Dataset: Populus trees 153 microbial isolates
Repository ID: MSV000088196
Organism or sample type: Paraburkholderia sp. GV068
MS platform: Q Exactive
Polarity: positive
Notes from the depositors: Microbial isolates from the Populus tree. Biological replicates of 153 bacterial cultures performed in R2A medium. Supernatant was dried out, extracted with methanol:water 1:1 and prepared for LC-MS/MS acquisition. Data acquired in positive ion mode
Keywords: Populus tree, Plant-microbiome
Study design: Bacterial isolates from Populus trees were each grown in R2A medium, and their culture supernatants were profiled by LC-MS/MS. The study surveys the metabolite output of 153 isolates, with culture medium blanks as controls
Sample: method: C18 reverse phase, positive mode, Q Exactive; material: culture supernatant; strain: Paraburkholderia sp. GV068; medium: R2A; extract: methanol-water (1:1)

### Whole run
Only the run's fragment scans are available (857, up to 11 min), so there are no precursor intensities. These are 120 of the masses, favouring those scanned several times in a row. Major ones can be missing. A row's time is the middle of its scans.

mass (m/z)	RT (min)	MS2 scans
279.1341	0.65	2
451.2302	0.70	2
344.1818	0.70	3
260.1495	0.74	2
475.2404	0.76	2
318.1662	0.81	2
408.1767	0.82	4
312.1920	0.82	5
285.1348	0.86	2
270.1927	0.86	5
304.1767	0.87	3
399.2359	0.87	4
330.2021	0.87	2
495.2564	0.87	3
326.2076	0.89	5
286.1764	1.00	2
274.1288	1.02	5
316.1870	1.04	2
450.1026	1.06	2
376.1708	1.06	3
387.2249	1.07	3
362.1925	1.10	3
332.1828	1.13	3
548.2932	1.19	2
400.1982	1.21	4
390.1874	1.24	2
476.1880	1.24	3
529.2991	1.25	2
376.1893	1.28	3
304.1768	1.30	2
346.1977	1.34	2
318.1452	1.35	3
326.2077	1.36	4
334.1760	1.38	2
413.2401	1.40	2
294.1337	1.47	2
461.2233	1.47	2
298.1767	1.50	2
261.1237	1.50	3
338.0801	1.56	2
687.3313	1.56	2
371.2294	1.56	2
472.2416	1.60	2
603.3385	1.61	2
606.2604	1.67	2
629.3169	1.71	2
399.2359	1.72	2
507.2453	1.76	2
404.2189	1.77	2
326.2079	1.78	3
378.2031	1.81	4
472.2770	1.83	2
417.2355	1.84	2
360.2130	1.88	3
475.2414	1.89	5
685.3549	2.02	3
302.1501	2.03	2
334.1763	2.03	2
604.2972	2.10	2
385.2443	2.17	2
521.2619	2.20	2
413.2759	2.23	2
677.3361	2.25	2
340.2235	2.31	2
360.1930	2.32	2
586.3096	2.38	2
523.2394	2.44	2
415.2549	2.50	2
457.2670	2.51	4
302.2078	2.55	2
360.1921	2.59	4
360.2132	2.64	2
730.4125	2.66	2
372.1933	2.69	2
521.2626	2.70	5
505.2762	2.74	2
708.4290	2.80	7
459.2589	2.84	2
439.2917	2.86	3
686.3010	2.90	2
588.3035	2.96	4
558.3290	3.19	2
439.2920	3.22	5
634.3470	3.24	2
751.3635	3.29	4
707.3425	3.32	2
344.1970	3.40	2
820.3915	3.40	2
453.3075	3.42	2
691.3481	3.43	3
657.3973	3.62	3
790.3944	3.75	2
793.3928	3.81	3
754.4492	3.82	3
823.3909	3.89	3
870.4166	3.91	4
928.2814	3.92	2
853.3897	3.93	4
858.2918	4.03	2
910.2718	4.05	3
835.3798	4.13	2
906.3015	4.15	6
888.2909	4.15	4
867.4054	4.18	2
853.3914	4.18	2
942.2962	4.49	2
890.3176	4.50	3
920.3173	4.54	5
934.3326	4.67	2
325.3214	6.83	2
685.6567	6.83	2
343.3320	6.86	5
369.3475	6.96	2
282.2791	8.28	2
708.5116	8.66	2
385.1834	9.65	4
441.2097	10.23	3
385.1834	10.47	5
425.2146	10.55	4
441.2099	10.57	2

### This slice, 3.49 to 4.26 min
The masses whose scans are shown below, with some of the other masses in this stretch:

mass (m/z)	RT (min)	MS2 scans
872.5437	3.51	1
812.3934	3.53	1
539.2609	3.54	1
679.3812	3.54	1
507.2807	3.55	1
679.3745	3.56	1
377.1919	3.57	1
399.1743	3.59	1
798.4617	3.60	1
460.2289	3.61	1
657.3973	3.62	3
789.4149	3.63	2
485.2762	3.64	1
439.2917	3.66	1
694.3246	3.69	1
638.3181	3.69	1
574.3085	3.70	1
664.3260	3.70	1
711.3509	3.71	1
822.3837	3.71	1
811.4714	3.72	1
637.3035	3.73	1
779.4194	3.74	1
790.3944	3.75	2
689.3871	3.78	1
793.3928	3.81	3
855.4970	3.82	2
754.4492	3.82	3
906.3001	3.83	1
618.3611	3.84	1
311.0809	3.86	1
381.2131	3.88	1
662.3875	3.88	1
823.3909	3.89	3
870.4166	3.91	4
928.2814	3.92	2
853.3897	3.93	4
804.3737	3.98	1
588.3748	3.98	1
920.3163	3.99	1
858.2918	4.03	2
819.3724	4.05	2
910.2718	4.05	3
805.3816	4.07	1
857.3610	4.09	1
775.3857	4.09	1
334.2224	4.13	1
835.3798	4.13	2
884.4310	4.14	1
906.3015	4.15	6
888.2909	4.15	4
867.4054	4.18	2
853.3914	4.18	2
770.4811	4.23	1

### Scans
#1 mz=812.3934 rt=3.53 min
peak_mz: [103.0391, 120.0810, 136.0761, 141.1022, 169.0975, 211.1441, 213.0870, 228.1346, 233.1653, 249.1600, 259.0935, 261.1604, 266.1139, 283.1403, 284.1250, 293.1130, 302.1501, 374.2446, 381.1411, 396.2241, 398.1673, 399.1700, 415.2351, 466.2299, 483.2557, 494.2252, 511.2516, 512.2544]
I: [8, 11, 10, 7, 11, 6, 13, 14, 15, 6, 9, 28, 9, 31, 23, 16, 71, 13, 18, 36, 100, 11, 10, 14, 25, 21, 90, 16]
Ion C38H54N9O11+, likely [M+H]+ of C38H53N9O11; structure open.
Assigned peaks: m/z 511.2516 C22H35N6O8+ | m/z 374.2446 C21H32N3O3+ | m/z 302.1501 C16H20N3O3+ | m/z 293.1130 C14H17N2O5+ | m/z 283.1403 C12H19N4O4+ | m/z 266.1139 C12H16N3O4+ | m/z 261.1604 C15H21N2O2+ | m/z 249.1600 C14H21N2O2+ | m/z 233.1653 C14H21N2O+ | m/z 228.1346 C10H18N3O3+ | m/z 213.0870 C9H13N2O4+ | m/z 211.1441 C11H19N2O2+ | m/z 169.0975 C8H13N2O2+ | m/z 141.1022 C7H13N2O+ | m/z 136.0761 C8H10NO+ | m/z 103.0391 C4H7O3+

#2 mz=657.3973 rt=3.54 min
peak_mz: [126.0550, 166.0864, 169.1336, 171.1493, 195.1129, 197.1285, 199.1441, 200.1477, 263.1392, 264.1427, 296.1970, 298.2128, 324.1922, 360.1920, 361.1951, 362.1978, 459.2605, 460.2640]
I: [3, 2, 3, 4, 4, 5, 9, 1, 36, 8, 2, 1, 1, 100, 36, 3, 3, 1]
Likely CC(C)C(N)C(=O)NC(C(=O)NC(C(=O)N1CCCC1C(=O)N1CCCC1C(=O)NC(Cc1ccccc1)C(=O)O)C(C)C)C(C)C or a close isomer (C34H52N6O7, [M+H]+). Class: Polypeptides.
Assigned peaks: m/z 360.1920 C19H26N3O4+ | m/z 263.1392 C14H19N2O3+ | m/z 199.1441 C10H19N2O2+ | m/z 197.1285 C10H17N2O2+

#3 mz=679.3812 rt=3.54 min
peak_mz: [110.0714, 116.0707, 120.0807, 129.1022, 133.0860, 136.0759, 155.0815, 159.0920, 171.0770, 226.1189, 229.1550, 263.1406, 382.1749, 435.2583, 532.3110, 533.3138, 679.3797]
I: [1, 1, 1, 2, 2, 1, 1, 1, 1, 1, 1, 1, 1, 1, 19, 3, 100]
Comes out with scan 2, and together they fit one molecule, C34H52N6O7, as [M+H]+ there and [M+Na]+ here. That would make the ion C34H52N6NaO7+.
Candidates for C34H52N6O7 [M+Na]+, with the chance of each: CC(C)C(N)C(=O)NC(C(=O)NC(C(=O)N1CCCC1C(=O)N1CCCC1C(=O)NC(Cc1ccccc1)C(=O)O)C(C)C)C(C)C: 0.17 | other: 0.83
Assigned peaks: m/z 679.3797 precursor | m/z 532.3110 C25H43N5NaO6+ | m/z 435.2583 C20H36N4NaO5+ | m/z 136.0759 C8H10NO+ | m/z 116.0707 C5H10NO2+ | m/z 110.0714 C5H8N3+

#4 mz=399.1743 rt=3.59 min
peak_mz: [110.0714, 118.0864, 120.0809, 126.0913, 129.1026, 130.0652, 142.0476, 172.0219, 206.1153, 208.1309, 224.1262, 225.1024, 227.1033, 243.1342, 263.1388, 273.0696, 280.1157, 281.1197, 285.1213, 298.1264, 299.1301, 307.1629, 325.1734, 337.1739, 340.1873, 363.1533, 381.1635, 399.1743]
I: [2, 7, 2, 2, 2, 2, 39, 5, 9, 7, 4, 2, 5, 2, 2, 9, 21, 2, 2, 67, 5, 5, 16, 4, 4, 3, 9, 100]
Ion C16H28N2NaO8+, likely [M+Na]+ of C16H28N2O8; structure open.
Candidates for C16H28N2O8 [M+Na]+, with the chance of each: CCCCCCCC(=O)NC(C(=O)NC(C(=O)O)C(C)O)C(O)C(=O)O (in silico): 0.10 | other: 0.90
Assigned peaks: m/z 399.1743 precursor | m/z 381.1635 C16H26N2NaO7+ loss of H2O | m/z 337.1739 C15H26N2NaO5+ loss of CH2O3 | m/z 325.1734 C14H26N2NaO5+ loss of C2H2O3 | m/z 307.1629 C14H24N2NaO4+ loss of C2H4O4 | m/z 298.1264 C12H21NNaO6+ | m/z 280.1157 C12H19NNaO5+ | m/z 273.0696 C8H14N2NaO7+ | m/z 227.1033 C10H15N2O4+ | m/z 224.1262 C10H19NNaO3+ | m/z 208.1309 C10H19NNaO2+ | m/z 206.1153 C10H17NNaO2+ | m/z 172.0219 C4H7NNaO5+ | m/z 142.0476 C4H9NNaO3+ | m/z 118.0864 C5H12NO2+

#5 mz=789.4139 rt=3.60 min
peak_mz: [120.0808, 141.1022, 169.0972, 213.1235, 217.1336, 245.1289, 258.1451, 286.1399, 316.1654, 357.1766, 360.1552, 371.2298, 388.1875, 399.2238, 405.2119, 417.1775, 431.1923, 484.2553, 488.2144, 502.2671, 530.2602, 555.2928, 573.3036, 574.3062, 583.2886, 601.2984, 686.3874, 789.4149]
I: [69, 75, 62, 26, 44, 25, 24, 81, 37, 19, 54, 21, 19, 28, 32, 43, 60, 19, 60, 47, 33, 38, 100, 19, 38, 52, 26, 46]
Ion formula probably C37H57N8O11+.
Assigned peaks: m/z 789.4149 precursor | m/z 686.3874 C34H52N7O8+ | m/z 601.2984 C29H41N6O8+ | m/z 502.2671 C25H36N5O6+ | m/z 360.1552 C18H22N3O5+ | m/z 316.1654 C17H22N3O3+ | m/z 286.1399 C12H20N3O5+ | m/z 258.1451 C11H20N3O4+ | m/z 245.1289 C14H17N2O2+ | m/z 217.1336 C13H17N2O+ | m/z 213.1235 C10H17N2O3+ | m/z 169.0972 C8H13N2O2+ | m/z 141.1022 C7H13N2O+

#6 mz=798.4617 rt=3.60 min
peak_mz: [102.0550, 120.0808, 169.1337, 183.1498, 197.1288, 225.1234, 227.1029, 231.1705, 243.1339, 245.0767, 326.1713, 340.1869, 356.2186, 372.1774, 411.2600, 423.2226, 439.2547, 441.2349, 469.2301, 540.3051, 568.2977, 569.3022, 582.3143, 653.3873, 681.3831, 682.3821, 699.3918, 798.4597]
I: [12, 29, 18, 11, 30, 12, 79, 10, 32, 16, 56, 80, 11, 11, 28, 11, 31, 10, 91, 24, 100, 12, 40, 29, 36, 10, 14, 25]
Small ions: 169.1337 C9H17N2O+, 102.0550 C4H8NO2+. No formula scored well. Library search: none.

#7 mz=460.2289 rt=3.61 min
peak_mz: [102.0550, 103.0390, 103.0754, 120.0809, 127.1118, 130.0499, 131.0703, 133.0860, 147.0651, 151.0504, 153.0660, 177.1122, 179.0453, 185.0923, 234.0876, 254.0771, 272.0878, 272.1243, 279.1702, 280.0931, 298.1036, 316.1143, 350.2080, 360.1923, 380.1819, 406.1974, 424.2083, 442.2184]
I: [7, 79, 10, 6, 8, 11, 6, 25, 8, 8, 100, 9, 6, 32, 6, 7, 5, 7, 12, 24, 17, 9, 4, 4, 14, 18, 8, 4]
Ion formula probably C20H34N3O9+. Another ion of the same compound would help confirm this.
Assigned peaks: m/z 442.2184 C20H32N3O8+ loss of H2O | m/z 424.2083 C20H30N3O7+ loss of 2 H2O | m/z 406.1974 C20H28N3O6+ loss of 3 H2O | m/z 380.1819 C18H26N3O6+ | m/z 360.1923 C19H26N3O4+ | m/z 350.2080 C18H28N3O4+ | m/z 316.1143 C12H18N3O7+ | m/z 298.1036 C12H16N3O6+ | m/z 279.1702 C15H23N2O3+ | m/z 272.1243 C11H18N3O5+ | m/z 272.0878 C10H14N3O6+ | m/z 254.0771 C10H12N3O5+ | m/z 234.0876 C11H12N3O3+ | m/z 185.0923 C8H13N2O3+ | m/z 179.0453 C8H7N2O3+ | m/z 177.1122 C8H17O4+ | m/z 153.0660 C7H9N2O2+ | m/z 151.0504 C7H7N2O2+ | m/z 147.0651 C6H11O4+ | m/z 133.0860 C6H13O3+ | m/z 131.0703 C6H11O3+ | m/z 130.0499 C5H8NO3+ | m/z 127.1118 C8H15O+ | m/z 103.0754 C5H11O2+ | m/z 103.0390 C4H7O3+ | m/z 102.0550 C4H8NO2+

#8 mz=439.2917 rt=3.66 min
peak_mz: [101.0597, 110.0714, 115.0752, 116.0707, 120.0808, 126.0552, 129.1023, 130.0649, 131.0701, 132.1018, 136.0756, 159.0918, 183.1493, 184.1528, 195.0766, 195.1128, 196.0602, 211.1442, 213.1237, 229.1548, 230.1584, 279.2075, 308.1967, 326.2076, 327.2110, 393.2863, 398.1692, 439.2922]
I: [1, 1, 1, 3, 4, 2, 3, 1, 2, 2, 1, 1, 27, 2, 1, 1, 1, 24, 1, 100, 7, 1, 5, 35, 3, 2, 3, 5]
Ion C22H39N4O5+, likely [M+H]+ of C22H38N4O5; structure open. Class: Polypeptides.
Candidates for C22H38N4O5 [M+H]+, with the chance of each: CC(C)CC(N)C(=O)N1CCCC1C(=O)N1CCCC1C(=O)NC(CC(C)C)C(=O)O: 0.09 | CCC(C)C(N)C(=O)N1CCCC1C(=O)N1CCCC1C(=O)NC(CC(C)C)C(=O)O (in silico): 0.07 | CCC(C)C(NC(=O)C1CCCN1C(=O)C1CCCN1C(=O)C(N)CC(C)C)C(=O)O (in silico): 0.04 | CCC(C)C(N)C(=O)N1CCCC1C(=O)N1CCCC1C(=O)NC(C(=O)O)C(C)CC (in silico): 0.04 | other: 0.76
Assigned peaks: m/z 439.2922 precursor | m/z 326.2076 C16H28N3O4+ | m/z 308.1967 C16H26N3O3+ | m/z 229.1548 C11H21N2O3+ | m/z 211.1442 C11H19N2O2+ | m/z 183.1493 C10H19N2O+

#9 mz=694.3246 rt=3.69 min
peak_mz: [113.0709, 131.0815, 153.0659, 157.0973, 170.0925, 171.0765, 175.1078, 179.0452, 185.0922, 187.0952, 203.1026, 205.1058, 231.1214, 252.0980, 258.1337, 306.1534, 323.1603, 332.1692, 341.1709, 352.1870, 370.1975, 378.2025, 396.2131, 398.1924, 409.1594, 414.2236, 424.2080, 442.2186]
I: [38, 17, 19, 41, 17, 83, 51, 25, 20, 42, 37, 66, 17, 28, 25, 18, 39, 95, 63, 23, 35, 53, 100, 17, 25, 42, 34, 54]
Small ions: 171.0765 C7H11N2O3+, 170.0925 C7H12N3O2+, 157.0973 C7H13N2O2+, 153.0659 C7H9N2O2+, 131.0815 C5H11N2O2+, 113.0709 C5H9N2O+. No formula scored well. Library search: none.

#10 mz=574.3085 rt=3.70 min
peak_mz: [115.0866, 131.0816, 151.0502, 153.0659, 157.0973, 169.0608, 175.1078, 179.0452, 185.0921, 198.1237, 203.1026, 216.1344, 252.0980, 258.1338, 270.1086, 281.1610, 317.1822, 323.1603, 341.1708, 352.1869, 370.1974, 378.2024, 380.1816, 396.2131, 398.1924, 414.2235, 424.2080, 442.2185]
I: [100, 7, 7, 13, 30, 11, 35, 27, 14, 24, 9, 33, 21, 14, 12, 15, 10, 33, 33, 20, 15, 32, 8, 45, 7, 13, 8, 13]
Ion C25H44N5O10+, likely [M+H]+ of C25H43N5O10; structure open.
Assigned peaks: m/z 442.2185 C20H32N3O8+ | m/z 424.2080 C20H30N3O7+ | m/z 414.2235 C19H32N3O7+ | m/z 398.1924 C18H28N3O7+ | m/z 396.2131 C19H30N3O6+ | m/z 380.1816 C18H26N3O6+ | m/z 378.2024 C19H28N3O5+ | m/z 370.1974 C17H28N3O6+ | m/z 352.1869 C17H26N3O5+ | m/z 341.1708 C16H25N2O6+ | m/z 323.1603 C16H23N2O5+ | m/z 317.1822 C13H25N4O5+ | m/z 281.1610 C13H21N4O3+ | m/z 270.1086 C11H16N3O5+ | m/z 258.1338 C12H20NO5+ | m/z 252.0980 C11H14N3O4+ | m/z 216.1344 C9H18N3O3+ | m/z 203.1026 C8H15N2O4+ | m/z 198.1237 C9H16N3O2+ | m/z 185.0921 C8H13N2O3+ | m/z 179.0452 C8H7N2O3+ | m/z 175.1078 C7H15N2O3+ | m/z 169.0608 C7H9N2O3+ | m/z 157.0973 C7H13N2O2+ | m/z 153.0659 C7H9N2O2+ | m/z 151.0502 C7H7N2O2+ | m/z 131.0816 C5H11N2O2+ | m/z 115.0866 C5H11N2O+

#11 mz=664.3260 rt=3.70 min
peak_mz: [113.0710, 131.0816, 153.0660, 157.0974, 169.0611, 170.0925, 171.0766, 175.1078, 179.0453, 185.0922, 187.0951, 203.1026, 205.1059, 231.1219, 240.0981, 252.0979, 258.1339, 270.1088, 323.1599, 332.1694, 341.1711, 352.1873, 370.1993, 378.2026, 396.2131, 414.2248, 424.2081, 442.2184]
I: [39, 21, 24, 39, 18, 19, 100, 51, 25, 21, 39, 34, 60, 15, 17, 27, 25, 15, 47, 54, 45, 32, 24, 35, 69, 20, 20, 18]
Small ions: 171.0766 C7H11N2O3+, 170.0925 C7H12N3O2+, 169.0611 C7H9N2O3+, 157.0974 C7H13N2O2+, 153.0660 C7H9N2O2+, 131.0816 C5H11N2O2+, 113.0710 C5H9N2O+. No formula scored well. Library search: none.

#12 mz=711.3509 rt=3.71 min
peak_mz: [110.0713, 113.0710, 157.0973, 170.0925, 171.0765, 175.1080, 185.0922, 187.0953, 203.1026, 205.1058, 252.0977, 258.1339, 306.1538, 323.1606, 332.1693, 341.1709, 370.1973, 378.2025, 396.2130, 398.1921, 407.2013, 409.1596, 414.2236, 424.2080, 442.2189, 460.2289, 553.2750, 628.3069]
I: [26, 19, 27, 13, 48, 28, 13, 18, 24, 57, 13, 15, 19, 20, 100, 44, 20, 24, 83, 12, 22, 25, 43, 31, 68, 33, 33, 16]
Small ions: 171.0765 C7H11N2O3+, 170.0925 C7H12N3O2+, 157.0973 C7H13N2O2+, 113.0710 C5H9N2O+, 110.0713 C5H8N3+. No formula scored well. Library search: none.

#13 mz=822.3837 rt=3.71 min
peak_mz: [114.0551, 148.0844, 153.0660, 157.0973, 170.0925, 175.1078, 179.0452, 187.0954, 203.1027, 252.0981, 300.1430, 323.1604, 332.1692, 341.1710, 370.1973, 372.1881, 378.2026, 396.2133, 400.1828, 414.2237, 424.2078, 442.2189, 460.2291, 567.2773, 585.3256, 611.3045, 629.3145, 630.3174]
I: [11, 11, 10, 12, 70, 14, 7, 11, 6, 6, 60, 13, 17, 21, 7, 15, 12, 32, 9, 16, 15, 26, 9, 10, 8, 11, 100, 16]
Small ions: 170.0925 C7H12N3O2+, 157.0973 C7H13N2O2+, 153.0660 C7H9N2O2+, 114.0551 C5H8NO2+. No formula scored well. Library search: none.

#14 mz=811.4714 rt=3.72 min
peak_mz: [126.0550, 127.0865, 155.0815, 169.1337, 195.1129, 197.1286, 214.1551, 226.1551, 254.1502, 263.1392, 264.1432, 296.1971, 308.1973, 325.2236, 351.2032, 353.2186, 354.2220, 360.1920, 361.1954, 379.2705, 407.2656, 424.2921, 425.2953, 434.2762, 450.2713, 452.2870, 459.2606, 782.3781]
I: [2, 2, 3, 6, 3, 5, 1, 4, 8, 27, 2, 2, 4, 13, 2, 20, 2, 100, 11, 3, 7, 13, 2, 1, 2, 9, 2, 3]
Ion formula probably C41H63N8O9+.
Assigned peaks: m/z 308.1973 C16H26N3O3+ | m/z 263.1392 C14H19N2O3+ | m/z 254.1502 C12H20N3O3+ | m/z 197.1286 C10H17N2O2+ | m/z 169.1337 C9H17N2O+

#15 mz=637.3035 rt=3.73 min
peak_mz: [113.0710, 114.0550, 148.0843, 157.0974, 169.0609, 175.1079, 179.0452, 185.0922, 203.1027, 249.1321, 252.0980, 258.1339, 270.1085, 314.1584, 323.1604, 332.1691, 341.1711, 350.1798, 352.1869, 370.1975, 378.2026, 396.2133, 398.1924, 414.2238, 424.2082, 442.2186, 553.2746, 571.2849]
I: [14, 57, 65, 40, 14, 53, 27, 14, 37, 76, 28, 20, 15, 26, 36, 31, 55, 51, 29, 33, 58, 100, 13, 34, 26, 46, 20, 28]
Small ions: 169.0609 C7H9N2O3+, 157.0974 C7H13N2O2+, 114.0550 C5H8NO2+, 113.0710 C5H9N2O+. No formula scored well. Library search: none.

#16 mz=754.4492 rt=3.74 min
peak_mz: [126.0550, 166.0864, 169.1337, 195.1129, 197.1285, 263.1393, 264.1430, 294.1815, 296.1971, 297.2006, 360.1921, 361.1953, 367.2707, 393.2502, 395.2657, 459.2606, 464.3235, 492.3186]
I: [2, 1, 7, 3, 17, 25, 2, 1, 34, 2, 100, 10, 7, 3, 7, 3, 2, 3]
Ion C39H60N7O8+, likely [M+H]+ of C39H59N7O8; structure open.
Candidates for C39H59N7O8 [M+H]+, with the chance of each: CC(C)C(N)C(=O)N1CCCC1C(=O)NC(C(=O)NC(C(=O)N1CCCC1C(=O)N1CCCC1C(=O)NC(Cc1ccccc1)C(=O)O)C(C)C)C(C)C (in silico): 0.12 | other: 0.88
Assigned peaks: m/z 296.1971 C15H26N3O3+ | m/z 263.1393 C14H19N2O3+ | m/z 197.1285 C10H17N2O2+ | m/z 169.1337 C9H17N2O+

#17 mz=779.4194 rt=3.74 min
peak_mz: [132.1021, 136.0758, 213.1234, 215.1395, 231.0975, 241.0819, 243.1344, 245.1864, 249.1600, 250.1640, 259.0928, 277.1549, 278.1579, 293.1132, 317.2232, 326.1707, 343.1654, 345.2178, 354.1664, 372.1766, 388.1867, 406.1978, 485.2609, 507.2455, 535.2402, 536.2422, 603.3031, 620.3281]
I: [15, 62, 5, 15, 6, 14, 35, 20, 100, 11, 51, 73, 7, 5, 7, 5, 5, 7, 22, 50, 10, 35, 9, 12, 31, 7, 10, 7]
Ion C37H59N6O12+, likely [M+H]+ of C37H58N6O12; structure open.
Assigned peaks: m/z 620.3281 C30H46N5O9+ | m/z 603.3031 C30H43N4O9+ | m/z 535.2402 C25H35N4O9+ | m/z 406.1978 C20H28N3O6+ | m/z 388.1867 C20H26N3O5+ | m/z 372.1766 C16H26N3O7+ | m/z 354.1664 C16H24N3O6+ | m/z 345.2178 C20H29N2O3+ | m/z 326.1707 C15H24N3O5+ | m/z 317.2232 C19H29N2O2+ | m/z 293.1132 C14H17N2O5+ | m/z 277.1549 C15H21N2O3+ | m/z 259.0928 C10H15N2O6+ | m/z 249.1600 C14H21N2O2+ | m/z 245.1864 C12H25N2O3+ | m/z 243.1344 C11H19N2O4+ | m/z 241.0819 C10H13N2O5+ | m/z 231.0975 C9H15N2O5+ | m/z 215.1395 C10H19N2O3+ | m/z 213.1234 C10H17N2O3+ | m/z 136.0758 C8H10NO+ | m/z 132.1021 C6H14NO2+

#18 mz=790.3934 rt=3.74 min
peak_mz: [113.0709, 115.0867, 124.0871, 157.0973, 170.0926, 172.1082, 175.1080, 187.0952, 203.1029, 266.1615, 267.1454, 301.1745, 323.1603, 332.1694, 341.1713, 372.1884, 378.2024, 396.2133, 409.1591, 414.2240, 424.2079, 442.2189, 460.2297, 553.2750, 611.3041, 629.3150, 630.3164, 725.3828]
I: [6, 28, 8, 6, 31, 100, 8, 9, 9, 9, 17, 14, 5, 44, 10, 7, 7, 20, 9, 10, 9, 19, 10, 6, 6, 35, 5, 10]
Ion formula probably C44H52N7O7+. Another ion of the same compound would help confirm this.
Assigned peaks: m/z 553.2750 C39H37O3+ | m/z 460.2297 C21H30N7O5+ | m/z 442.2189 C21H28N7O4+ | m/z 409.1591 C31H21O+ | m/z 378.2024 C19H28N3O5+ | m/z 372.1884 C15H26N5O6+ | m/z 323.1603 C16H23N2O5+ | m/z 301.1745 C12H23N5O4+• | m/z 267.1454 C12H19N4O3+ | m/z 266.1615 C12H20N5O2+ | m/z 203.1029 C8H15N2O4+ | m/z 175.1080 C7H15N2O3+ | m/z 172.1082 C7H14N3O2+ | m/z 170.0926 C7H12N3O2+ | m/z 157.0973 C7H13N2O2+ | m/z 124.0871 C6H10N3+ | m/z 115.0867 C5H11N2O+ | m/z 113.0709 C5H9N2O+

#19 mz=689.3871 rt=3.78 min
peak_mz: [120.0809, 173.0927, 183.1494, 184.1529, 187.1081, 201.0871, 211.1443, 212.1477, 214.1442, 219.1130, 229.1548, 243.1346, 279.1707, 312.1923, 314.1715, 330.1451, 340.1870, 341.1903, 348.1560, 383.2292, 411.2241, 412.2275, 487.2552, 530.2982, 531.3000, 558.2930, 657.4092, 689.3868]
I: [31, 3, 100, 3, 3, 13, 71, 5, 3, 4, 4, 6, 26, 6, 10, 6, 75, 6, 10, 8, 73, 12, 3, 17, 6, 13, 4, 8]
Ion C34H53N6O9+, likely [M+H]+ of C34H52N6O9; structure open. Class: Polypeptides.
Assigned peaks: m/z 689.3868 precursor | m/z 558.2930 C28H40N5O7+ | m/z 530.2982 C27H40N5O6+ | m/z 411.2241 C19H31N4O6+ | m/z 348.1560 C17H22N3O5+ | m/z 340.1870 C16H26N3O5+ | m/z 330.1451 C17H20N3O4+ | m/z 314.1715 C14H24N3O5+ | m/z 312.1923 C15H26N3O4+ | m/z 279.1707 C15H23N2O3+ | m/z 229.1548 C11H21N2O3+ | m/z 219.1130 C12H15N2O2+ | m/z 211.1443 C11H19N2O2+ | m/z 201.0871 C8H13N2O4+ | m/z 183.1494 C10H19N2O+

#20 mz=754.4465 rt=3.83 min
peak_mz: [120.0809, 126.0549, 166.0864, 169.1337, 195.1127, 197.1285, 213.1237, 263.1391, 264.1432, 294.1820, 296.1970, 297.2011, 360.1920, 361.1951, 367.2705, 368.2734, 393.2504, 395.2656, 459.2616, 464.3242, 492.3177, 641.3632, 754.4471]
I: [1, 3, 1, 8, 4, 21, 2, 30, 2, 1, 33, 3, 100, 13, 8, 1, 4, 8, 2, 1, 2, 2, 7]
The ion is C39H60N7O8+. Class: Polypeptides.
Assigned peaks: m/z 754.4471 precursor | m/z 393.2504 C20H33N4O4+ | m/z 296.1970 C15H26N3O3+ | m/z 263.1391 C14H19N2O3+ | m/z 197.1285 C10H17N2O2+ | m/z 169.1337 C9H17N2O+

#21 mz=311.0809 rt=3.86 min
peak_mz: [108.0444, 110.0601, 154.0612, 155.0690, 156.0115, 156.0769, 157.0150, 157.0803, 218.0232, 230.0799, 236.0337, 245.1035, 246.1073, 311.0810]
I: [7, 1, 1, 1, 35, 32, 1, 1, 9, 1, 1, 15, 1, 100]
C12H14N4O4S, seen as [M+H]+. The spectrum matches Sulfadimethoxine, COc1cc(NS(=O)(=O)c2ccc(N)cc2)nc(OC)n1 (MSI level 2). Class: Benzene and substituted derivatives.
Assigned peaks: m/z 311.0810 precursor | m/z 245.1035 C12H13N4O2+ loss of H2O2S | m/z 218.0232 C6H8N3O4S+ (*S(=O)(=O)Nc1cc(OC)nc(OC)n1) | m/z 156.0769 C6H10N3O2+ (*Nc1cc(OC)nc(OC)n1) | m/z 156.0115 C6H6NO2S+ (*S(=O)(=O)c1ccc(N)cc1) | m/z 108.0444 C6H6NO+

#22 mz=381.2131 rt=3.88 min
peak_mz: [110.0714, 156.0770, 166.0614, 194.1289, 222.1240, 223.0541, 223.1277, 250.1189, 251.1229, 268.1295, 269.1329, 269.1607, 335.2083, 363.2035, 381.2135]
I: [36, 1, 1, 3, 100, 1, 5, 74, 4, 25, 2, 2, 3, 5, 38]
Ion C18H29N4O5+, likely [M+H]+ of C18H28N4O5; structure open.
Assigned peaks: m/z 381.2135 precursor | m/z 363.2035 C18H27N4O4+ loss of H2O | m/z 268.1295 C12H18N3O4+ | m/z 250.1189 C12H16N3O3+ | m/z 222.1240 C11H16N3O2+ | m/z 110.0714 C5H8N3+

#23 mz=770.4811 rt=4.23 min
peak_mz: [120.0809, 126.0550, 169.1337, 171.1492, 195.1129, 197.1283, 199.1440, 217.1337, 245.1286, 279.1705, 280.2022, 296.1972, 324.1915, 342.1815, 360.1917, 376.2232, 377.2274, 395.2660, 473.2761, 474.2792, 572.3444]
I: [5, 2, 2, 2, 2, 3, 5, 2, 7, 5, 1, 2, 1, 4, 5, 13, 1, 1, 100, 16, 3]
Ion C40H64N7O8+, likely [M+H]+ of C40H63N7O8; structure open. Class: Polypeptides.
Candidates for C40H63N7O8 [M+H]+, with the chance of each: CC(C)CC(NC(=O)C(Cc1ccccc1)NC(=O)C1CCCN1C(=O)C1CCCN1C(=O)C(NC(=O)C(NC(=O)C(N)C(C)C)C(C)C)C(C)C)C(=O)O (in silico): 0.15 | other: 0.85
Assigned peaks: m/z 473.2761 C25H37N4O5+ | m/z 360.1917 C19H26N3O4+ | m/z 342.1815 C19H24N3O3+ | m/z 279.1705 C15H23N2O3+ | m/z 245.1286 C14H17N2O2+ | m/z 199.1440 C10H19N2O2+

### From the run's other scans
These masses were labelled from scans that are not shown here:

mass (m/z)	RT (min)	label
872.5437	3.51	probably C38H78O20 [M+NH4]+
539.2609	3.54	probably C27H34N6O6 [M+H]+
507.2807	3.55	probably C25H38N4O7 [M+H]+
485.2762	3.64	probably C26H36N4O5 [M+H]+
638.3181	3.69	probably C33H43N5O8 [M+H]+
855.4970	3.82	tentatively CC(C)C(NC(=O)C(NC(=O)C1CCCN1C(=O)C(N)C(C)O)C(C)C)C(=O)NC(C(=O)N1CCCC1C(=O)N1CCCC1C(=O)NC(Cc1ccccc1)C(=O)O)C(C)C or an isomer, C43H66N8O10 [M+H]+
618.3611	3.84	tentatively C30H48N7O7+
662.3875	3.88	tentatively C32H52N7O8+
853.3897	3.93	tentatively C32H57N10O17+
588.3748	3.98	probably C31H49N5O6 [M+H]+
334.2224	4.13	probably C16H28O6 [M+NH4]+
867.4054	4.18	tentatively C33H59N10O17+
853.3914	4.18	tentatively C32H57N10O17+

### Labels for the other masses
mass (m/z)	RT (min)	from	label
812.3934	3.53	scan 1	probably C38H53N9O11 [M+H]+
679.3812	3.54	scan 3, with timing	probably [M+Na]+ of the molecule that gives 657.3973 (C34H52N6O7)
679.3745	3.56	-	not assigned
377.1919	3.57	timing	probably [M+H]+ of the molecule that gives 399.1743 (C16H28N2O8)
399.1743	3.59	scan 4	probably C16H28N2O8 [M+Na]+
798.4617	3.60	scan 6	not assigned
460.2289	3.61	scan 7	tentatively C20H34N3O9+
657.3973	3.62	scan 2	likely CC(C)C(N)C(=O)NC(C(=O)NC(C(=O)N1CCCC1C(=O)N1CCCC1C(=O)NC(Cc1ccccc1)C(=O)O)C(C)C)C(C)C or an isomer, C34H52N6O7 [M+H]+
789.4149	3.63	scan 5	tentatively C37H57N8O11+
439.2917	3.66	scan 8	probably C22H38N4O5 [M+H]+
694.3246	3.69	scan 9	not assigned
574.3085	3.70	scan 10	probably C25H43N5O10 [M+H]+
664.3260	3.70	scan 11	not assigned
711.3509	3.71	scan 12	not assigned
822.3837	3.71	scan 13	not assigned
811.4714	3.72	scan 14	tentatively C41H63N8O9+
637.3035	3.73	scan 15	not assigned
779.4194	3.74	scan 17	probably C37H58N6O12 [M+H]+
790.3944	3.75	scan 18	tentatively C44H52N7O7+
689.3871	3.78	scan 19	probably C34H52N6O9 [M+H]+
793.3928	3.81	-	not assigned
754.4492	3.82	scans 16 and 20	probably C39H59N7O8 [M+H]+
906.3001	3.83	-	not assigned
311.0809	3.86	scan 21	putatively Sulfadimethoxine, C12H14N4O4S [M+H]+, often an added standard
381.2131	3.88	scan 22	probably C18H28N4O5 [M+H]+
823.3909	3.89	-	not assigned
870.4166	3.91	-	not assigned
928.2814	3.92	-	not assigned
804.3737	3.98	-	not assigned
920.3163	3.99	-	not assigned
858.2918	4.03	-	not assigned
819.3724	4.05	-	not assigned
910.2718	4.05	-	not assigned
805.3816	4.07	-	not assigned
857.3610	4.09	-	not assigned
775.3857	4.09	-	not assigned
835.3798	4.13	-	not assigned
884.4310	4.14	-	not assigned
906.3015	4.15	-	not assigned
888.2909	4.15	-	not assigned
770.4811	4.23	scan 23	probably C40H63N7O8 [M+H]+

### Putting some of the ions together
- At 3.59 min, 2 masses probably come from one molecule, C16H28N2O8: 399.1743 [M+Na]+ and 377.1919 [M+H]+.
- At 3.62 min, 2 masses probably come from one molecule, likely CC(C)C(N)C(=O)NC(C(=O)NC(C(=O)N1CCCC1C(=O)N1CCCC1C(=O)NC(Cc1ccccc1)C(=O)O)C(C)C)C(C)C or an isomer (C34H52N6O7): 657.3973 [M+H]+ and 679.3812 [M+Na]+.